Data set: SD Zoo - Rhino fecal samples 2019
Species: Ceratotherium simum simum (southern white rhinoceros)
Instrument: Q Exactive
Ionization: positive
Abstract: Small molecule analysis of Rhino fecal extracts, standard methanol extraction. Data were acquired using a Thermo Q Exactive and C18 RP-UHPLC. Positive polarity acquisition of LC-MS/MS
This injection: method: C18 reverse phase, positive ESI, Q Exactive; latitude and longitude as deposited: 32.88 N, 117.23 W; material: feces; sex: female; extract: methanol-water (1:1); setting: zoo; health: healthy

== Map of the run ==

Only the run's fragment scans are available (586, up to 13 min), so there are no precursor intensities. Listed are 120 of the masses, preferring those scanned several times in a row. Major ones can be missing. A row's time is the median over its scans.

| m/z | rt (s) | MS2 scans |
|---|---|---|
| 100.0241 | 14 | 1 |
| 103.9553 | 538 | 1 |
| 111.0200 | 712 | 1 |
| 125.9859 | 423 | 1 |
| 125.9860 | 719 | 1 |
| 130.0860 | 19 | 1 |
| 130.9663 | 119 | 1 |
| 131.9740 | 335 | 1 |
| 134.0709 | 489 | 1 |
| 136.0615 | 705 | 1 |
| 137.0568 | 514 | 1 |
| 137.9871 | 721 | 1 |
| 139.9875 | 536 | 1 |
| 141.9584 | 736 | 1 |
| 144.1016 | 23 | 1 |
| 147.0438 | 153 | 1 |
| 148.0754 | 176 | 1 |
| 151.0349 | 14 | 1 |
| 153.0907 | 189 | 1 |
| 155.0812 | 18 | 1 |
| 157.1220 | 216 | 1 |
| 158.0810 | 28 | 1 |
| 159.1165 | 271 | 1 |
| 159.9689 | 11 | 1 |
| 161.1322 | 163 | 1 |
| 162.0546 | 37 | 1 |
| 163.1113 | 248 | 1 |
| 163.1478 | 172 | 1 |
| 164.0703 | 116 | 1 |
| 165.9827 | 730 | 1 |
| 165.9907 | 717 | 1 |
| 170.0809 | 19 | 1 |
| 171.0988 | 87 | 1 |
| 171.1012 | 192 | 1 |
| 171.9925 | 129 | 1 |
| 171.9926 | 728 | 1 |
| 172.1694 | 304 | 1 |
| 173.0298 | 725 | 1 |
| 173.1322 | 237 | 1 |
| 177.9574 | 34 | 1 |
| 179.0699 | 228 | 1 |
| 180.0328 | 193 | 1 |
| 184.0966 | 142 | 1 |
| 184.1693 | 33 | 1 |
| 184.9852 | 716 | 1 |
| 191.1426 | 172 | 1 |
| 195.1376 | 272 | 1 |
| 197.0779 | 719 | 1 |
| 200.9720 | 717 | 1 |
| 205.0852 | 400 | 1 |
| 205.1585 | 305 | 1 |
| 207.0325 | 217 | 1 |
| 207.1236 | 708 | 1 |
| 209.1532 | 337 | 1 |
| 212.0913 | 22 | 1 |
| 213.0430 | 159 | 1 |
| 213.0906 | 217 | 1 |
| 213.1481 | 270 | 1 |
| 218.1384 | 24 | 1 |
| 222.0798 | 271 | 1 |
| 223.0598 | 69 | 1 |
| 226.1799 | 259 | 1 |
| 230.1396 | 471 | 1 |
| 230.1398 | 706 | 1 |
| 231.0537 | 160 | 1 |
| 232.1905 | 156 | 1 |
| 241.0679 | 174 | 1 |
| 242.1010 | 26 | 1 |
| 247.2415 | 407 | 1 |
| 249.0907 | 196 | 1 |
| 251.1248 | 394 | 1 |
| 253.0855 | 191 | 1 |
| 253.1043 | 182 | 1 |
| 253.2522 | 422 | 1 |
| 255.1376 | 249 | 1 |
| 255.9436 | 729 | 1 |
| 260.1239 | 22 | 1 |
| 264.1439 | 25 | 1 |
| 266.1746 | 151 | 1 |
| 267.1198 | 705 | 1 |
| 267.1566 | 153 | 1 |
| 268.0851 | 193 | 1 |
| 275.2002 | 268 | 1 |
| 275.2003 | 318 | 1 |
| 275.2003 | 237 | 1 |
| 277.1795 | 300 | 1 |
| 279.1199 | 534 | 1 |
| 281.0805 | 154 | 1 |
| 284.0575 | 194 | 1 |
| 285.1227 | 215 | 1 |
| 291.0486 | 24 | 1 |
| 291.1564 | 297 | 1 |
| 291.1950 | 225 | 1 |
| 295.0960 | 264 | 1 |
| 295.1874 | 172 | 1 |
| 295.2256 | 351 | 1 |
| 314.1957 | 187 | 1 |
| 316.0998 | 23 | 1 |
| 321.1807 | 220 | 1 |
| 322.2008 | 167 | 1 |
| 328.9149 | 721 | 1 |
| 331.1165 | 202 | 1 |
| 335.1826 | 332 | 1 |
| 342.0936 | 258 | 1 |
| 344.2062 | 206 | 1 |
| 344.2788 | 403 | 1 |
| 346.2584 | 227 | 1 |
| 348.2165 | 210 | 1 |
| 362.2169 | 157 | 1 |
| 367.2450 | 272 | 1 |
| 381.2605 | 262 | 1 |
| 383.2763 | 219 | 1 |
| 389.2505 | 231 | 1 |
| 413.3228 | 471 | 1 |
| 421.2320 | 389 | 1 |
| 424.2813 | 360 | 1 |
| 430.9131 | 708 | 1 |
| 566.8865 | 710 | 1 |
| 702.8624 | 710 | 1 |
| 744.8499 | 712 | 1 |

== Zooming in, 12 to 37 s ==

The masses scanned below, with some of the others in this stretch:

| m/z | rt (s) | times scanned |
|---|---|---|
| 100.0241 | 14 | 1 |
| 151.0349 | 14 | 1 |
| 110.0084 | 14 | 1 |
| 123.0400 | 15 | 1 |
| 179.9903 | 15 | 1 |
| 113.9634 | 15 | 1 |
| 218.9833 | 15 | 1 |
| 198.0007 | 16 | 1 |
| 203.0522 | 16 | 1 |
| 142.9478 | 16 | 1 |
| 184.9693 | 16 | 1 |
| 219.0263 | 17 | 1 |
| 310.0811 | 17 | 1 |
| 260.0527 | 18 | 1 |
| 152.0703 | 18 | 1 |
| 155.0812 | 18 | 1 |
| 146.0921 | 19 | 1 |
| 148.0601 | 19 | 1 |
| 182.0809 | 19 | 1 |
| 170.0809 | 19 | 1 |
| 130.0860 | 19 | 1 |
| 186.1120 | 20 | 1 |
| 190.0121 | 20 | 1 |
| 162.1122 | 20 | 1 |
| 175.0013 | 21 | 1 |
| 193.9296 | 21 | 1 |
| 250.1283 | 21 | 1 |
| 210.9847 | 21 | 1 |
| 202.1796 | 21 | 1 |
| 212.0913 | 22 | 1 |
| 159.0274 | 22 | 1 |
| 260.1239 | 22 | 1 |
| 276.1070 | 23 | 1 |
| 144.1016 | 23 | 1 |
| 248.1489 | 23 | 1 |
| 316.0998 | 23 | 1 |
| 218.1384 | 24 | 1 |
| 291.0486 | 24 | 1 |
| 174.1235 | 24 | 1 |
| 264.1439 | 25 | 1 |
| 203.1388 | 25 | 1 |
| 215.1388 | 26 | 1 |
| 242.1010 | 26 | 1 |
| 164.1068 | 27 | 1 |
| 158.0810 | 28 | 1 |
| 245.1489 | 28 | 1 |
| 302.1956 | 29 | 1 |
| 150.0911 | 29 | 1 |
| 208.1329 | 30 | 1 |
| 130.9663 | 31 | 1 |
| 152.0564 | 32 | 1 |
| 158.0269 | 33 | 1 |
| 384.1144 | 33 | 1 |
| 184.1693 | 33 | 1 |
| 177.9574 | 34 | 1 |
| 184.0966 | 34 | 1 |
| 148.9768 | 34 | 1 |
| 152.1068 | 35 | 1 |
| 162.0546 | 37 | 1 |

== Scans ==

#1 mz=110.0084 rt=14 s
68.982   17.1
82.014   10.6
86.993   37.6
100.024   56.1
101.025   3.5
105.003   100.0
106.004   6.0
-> Reads as magnesium adduct ion (MgC3H4NO2+). Confidence 0.96.

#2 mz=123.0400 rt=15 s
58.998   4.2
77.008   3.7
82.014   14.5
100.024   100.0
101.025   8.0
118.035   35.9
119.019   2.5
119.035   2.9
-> Reads as magnesium adduct ion (MgC4H7N2O+). Confidence 0.89.

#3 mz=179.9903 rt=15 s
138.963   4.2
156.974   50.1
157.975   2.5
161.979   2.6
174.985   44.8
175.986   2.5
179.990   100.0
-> Likely inorganic or metal-containing ion. Confidence 0.80.

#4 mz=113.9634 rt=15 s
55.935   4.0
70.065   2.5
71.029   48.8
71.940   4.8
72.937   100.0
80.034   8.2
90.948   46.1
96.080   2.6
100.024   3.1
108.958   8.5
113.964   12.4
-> Reads as iron adduct ion (FeC2H4NO+). Confidence 0.97.

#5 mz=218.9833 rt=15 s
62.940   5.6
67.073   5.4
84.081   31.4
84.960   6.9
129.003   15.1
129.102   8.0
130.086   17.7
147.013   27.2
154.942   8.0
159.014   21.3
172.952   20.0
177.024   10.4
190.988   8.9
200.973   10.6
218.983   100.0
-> Tentative composition C7H4N2NaO3S+. This spectrum alone may not be enough to confirm it. Much of the strong signal is not assigned to this ion.

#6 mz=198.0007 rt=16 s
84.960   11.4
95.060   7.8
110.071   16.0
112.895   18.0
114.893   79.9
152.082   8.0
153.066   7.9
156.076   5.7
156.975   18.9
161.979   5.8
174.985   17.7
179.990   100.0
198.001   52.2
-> Tentative composition C5H5NNaO6+.

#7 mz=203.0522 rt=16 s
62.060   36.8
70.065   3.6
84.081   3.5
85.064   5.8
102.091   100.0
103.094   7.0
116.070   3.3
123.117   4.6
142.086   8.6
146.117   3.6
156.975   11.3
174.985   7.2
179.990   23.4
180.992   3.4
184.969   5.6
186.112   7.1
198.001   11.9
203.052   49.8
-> Tentative composition C6H12NaO6+.

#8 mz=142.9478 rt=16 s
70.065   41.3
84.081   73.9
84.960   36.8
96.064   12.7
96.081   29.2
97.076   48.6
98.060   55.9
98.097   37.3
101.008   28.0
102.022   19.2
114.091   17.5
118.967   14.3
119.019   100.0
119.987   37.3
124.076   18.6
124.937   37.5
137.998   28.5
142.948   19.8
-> Precursor loses H2O to 124.937.

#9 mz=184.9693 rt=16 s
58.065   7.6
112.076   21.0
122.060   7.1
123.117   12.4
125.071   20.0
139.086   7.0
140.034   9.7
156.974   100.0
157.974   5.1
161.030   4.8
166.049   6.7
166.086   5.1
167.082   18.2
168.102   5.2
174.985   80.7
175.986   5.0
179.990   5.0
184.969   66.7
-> Likely inorganic or metal-containing ion. This scan alone may not settle the call. Confidence 0.78.

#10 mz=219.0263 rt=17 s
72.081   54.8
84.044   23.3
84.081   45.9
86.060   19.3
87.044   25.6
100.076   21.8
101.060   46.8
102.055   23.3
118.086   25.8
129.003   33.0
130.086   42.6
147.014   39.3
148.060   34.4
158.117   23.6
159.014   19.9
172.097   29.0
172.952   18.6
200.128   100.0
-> Fragments with one fitting formula: 102.055 C4H8NO2+, 86.060 C4H8NO+, 84.044 C4H6NO+.

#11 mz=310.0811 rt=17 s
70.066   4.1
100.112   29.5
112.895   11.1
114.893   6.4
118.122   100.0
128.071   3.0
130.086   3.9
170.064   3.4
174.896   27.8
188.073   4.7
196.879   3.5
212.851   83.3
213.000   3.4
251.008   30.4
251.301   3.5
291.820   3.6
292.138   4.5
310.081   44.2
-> Precursor loses C3H9N to 251.008. Fragments with one fitting formula: 118.122 C6H16NO+, 100.112 C6H14N+.

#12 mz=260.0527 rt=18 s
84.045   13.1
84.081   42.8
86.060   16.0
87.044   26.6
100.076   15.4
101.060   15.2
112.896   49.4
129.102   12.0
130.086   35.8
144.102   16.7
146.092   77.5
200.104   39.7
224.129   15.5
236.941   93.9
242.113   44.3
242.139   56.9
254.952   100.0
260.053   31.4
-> Tentative composition C8H15KNO6+. Another ion of the same compound would help confirm this.

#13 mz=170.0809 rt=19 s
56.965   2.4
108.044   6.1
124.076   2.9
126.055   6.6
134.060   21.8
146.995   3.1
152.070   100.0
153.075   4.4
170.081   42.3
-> Likely pyridoxine, Cc1ncc(CO)c(CO)c1O (C8H11NO3, [M+H]+). Confidence 0.80.
Peak formulas, by exact mass: 108.044 = C6H6NO+ | 126.055 = C6H8NO2+ | 134.060 = C8H8NO+ | 152.070 = C8H10NO2+ | 170.081 = C8H12NO3+ (precursor)
Structure candidates for C8H11NO3 [M+H]+, most likely first: pyridoxine, Cc1ncc(CO)c(CO)c1O 0.80 | none of these 0.20

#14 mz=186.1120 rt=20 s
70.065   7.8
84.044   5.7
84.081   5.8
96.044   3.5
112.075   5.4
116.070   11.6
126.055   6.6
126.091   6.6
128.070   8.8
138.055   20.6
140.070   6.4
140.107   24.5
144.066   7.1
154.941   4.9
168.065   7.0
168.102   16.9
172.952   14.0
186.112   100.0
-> Ion C9H16NO3+, likely [M+H]+ of C9H15NO3; structure open. Confidence 0.79.
Peak formulas, by exact mass: 70.065 = C4H8N+ | 84.044 = C4H6NO+ | 84.081 = C5H10N+ | 96.044 = C5H6NO+ | 112.075 = C6H10NO+ | 116.070 = C5H10NO2+ | 126.055 = C6H8NO2+ | 126.091 = C7H12NO+ | 128.070 = C6H10NO2+ | 138.055 = C7H8NO2+ | 140.070 = C7H10NO2+ | 140.107 = C8H14NO+ | 144.066 = C6H10NO3+ | 168.102 = C9H14NO2+ | 186.112 = C9H16NO3+ (precursor)

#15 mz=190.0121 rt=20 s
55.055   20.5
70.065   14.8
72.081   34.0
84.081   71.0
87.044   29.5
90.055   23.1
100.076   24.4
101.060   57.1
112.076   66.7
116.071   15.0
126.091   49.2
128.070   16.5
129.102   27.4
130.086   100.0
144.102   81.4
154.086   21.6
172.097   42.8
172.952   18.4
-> No confident match or formula.

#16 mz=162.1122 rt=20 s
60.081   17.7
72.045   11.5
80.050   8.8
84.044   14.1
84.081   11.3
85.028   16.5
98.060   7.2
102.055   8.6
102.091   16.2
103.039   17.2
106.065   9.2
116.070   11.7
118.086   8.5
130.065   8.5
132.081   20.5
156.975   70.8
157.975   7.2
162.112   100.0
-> Ion formula C7H16NO3+; adduct and structure open. Confidence 1.00.
Peak formulas, by exact mass: 60.081 = C3H10N+ | 72.045 = C3H6NO+ | 80.050 = C5H6N+ | 84.044 = C4H6NO+ | 84.081 = C5H10N+ | 85.028 = C4H5O2+ | 98.060 = C5H8NO+ | 102.055 = C4H8NO2+ | 102.091 = C5H12NO+ | 103.039 = C4H7O3+ | 116.070 = C5H10NO2+ | 118.086 = C5H12NO2+ | 162.112 = C7H16NO3+ (precursor)

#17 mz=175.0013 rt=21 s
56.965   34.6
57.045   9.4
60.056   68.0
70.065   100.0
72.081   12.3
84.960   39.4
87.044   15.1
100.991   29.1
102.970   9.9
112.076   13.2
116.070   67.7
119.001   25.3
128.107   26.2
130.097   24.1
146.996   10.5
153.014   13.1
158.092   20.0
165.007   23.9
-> Unassigned.

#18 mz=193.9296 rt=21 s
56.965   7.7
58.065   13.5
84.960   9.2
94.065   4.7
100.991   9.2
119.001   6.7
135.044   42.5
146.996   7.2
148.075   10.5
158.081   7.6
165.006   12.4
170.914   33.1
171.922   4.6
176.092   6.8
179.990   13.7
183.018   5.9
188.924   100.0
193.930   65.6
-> Likely inorganic or metal-containing ion. Confidence 0.80.

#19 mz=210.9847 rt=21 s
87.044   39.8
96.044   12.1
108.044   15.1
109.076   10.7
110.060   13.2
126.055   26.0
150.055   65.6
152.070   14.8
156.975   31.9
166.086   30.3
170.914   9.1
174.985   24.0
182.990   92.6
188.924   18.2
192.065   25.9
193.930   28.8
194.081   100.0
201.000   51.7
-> Precursor loses CO to 182.990.

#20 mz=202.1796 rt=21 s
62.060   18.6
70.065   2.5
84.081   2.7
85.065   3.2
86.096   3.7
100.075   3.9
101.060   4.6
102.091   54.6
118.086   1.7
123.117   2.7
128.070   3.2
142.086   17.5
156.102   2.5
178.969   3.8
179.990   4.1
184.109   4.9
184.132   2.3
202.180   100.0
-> [M+H]+ of C11H23NO2; a weak lead is 4-Hydroxy-1-(2-hydroxyethyl)-2,2,6,6-tetramethylpiperidine, CC1(C)CC(O)CC(C)(C)N1CCO or something close to it. Confidence 0.70.
Peak formulas, by exact mass: 62.060 = C2H8NO+ | 70.065 = C4H8N+ | 84.081 = C5H10N+ | 85.065 = C5H9O+ | 86.096 = C5H12N+ | 100.075 = C5H10NO+ | 101.060 = C5H9O2+ | 102.091 = C5H12NO+ | 123.117 = C9H15+ | 202.180 = C11H24NO2+ (precursor)
Structure candidates for C11H23NO2 [M+H]+, most likely first: 4-Hydroxy-1-(2-hydroxyethyl)-2,2,6,6-tetramethylpiperidine, CC1(C)CC(O)CC(C)(C)N1CCO 0.43 | 1-(2-hydroxyethyl)-2,2,5,5-tetramethylpiperidin-4-ol, CC1(C)CN(CCO)C(C)(C)CC1O 0.07 | 2,2-diethyl-1-hydroxy-6,6-dimethylpiperidin-4-ol, CCC1(CC)CC(O)CC(C)(C)N1O 0.03 | 1-hydroxy-2,2,6-trimethyl-6-propylpiperidin-4-ol, CCCC1(C)CC(O)CC(C)(C)N1O 0.03 | none of these 0.44

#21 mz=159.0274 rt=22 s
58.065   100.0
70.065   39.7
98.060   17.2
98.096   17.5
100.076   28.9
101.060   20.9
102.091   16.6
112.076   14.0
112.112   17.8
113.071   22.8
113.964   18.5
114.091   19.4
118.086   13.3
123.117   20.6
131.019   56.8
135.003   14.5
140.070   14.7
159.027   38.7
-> Ion formula C5H4N4NaO+; adduct and structure open. Another ion of the same compound would help confirm this.

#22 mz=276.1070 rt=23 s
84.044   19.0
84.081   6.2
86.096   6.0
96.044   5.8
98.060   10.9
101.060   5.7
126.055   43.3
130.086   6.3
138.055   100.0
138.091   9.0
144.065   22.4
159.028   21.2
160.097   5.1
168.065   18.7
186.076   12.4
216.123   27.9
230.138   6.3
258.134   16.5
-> [M+H-H2O]+ of C11H19NO8; best candidate, uncertain: N-Acetylmuramic Acid, CC(=O)NC1C(O)OC(CO)C(O)C1OC(C)C(=O)O. Confidence 0.70. Class: Organooxygen compounds.
Peak formulas, by exact mass: 84.044 = C4H6NO+ | 84.081 = C5H10N+ | 86.096 = C5H12N+ | 96.044 = C5H6NO+ | 98.060 = C5H8NO+ | 101.060 = C5H9O2+ | 126.055 = C6H8NO2+ | 130.086 = C6H12NO2+ | 138.055 = C7H8NO2+ | 138.091 = C8H12NO+ | 144.065 = C6H10NO3+ | 159.028 = C6H7O5+ | 160.097 = C7H14NO3+ | 168.065 = C8H10NO3+ | 186.076 = C8H12NO4+
Structure candidates, most likely first: N-Acetylmuramic Acid, CC(=O)NC1C(O)OC(CO)C(O)C1OC(C)C(=O)O as [M+H-H2O]+ 0.70 | CC(O)=NC1C2OCC(O2)C(O)C1OC(C)C(=O)O as [M+H]+ 0.17 | none of these 0.13

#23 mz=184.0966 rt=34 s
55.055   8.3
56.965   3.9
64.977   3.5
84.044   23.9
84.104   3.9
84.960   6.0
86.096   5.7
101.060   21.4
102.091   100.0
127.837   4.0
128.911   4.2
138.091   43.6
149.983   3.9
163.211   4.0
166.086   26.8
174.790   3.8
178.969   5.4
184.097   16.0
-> Ion formula C9H14NO3+; adduct and structure open. Confidence 1.00.
Peak formulas, by exact mass: 55.055 = C4H7+ | 84.044 = C4H6NO+ | 86.096 = C5H12N+ | 101.060 = C5H9O2+ | 102.091 = C5H12NO+ | 138.091 = C8H12NO+ | 166.086 = C9H12NO2+ | 184.097 = C9H14NO3+ (precursor)

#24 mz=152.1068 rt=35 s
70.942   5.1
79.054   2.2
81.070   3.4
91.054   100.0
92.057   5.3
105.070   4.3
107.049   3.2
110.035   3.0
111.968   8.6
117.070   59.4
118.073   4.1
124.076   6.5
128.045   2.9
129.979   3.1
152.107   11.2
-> Ion formula C9H14NO+; adduct and structure open. Confidence 1.00.
Peak formulas, by exact mass: 91.054 = C7H7+ | 105.070 = C8H9+ | 117.070 = C9H9+ | 124.076 = C7H10NO+ | 152.107 = C9H14NO+ (precursor)

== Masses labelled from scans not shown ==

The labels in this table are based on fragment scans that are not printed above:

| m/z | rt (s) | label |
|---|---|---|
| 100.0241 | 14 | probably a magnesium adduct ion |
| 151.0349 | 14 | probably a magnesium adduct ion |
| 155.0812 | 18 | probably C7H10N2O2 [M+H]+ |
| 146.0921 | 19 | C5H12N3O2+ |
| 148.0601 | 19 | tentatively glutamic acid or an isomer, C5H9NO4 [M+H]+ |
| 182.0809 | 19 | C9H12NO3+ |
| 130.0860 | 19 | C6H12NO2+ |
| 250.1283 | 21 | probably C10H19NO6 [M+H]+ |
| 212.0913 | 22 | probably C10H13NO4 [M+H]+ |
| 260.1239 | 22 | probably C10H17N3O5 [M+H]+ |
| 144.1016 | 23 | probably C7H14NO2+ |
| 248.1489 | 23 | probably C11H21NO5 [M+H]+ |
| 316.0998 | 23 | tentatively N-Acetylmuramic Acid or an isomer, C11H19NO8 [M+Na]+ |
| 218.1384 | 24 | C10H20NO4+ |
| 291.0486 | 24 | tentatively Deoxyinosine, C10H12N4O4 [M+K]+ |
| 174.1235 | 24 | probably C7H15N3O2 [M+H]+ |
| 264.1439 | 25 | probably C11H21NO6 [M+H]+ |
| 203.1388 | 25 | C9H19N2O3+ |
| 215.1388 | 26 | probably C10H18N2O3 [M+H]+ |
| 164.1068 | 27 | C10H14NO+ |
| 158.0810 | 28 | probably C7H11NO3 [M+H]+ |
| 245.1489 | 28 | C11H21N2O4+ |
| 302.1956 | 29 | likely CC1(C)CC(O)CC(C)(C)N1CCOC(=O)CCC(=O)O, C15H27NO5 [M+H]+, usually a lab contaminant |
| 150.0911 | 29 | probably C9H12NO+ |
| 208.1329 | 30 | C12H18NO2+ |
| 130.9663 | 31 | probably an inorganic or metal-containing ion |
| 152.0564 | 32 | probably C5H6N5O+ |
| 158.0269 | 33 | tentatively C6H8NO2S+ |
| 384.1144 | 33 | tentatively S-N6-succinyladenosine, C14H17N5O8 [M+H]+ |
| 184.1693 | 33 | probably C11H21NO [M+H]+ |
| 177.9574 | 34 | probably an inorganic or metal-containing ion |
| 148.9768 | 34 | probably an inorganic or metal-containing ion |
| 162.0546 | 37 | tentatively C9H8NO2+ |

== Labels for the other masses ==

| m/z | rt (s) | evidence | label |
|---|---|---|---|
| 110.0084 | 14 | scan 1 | probably a magnesium adduct ion |
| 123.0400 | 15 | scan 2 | probably a magnesium adduct ion |
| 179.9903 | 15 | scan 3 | probably an inorganic or metal-containing ion |
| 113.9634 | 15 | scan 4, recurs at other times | probably an iron adduct ion (perhaps background, or a peak's tail) |
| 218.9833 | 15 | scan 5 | tentatively C7H4N2NaO3S+ (the spectrum may be mixed) |
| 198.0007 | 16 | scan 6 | tentatively C5H5NNaO6+ |
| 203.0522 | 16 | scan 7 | tentatively C6H12NaO6+ |
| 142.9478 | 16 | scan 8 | unknown |
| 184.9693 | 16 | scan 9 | probably an inorganic or metal-containing ion |
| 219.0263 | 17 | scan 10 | unknown |
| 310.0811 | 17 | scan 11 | unknown |
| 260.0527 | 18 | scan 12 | tentatively C8H15KNO6+ |
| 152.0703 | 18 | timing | probably [M+H-H2O]+ of the molecule that gives 170.0809 (likely pyridoxine) |
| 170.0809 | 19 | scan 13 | likely pyridoxine, C8H11NO3 [M+H]+ |
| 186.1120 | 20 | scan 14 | probably C9H15NO3 [M+H]+ |
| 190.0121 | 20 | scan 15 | unknown |
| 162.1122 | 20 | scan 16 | C7H16NO3+ |
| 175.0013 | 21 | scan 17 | unknown |
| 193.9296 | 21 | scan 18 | probably an inorganic or metal-containing ion |
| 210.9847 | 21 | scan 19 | unknown |
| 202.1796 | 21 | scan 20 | tentatively 4-Hydroxy-1-(2-hydroxyethyl)-2,2,6,6-tetramethylpiperidine or an isomer, C11H23NO2 [M+H]+, usually a lab contaminant |
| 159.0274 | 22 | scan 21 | probably C5H4N4NaO+ |
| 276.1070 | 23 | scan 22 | tentatively N-Acetylmuramic Acid, C11H19NO8 [M+H-H2O]+ |
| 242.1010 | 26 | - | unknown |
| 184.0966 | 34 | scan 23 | C9H14NO3+ |
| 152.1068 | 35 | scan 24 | C9H14NO+ |

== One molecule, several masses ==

- At 19 s, 2 masses probably come from one molecule, likely pyridoxine (C8H11NO3): 170.0809 [M+H]+ and 152.0703 [M+H-H2O]+.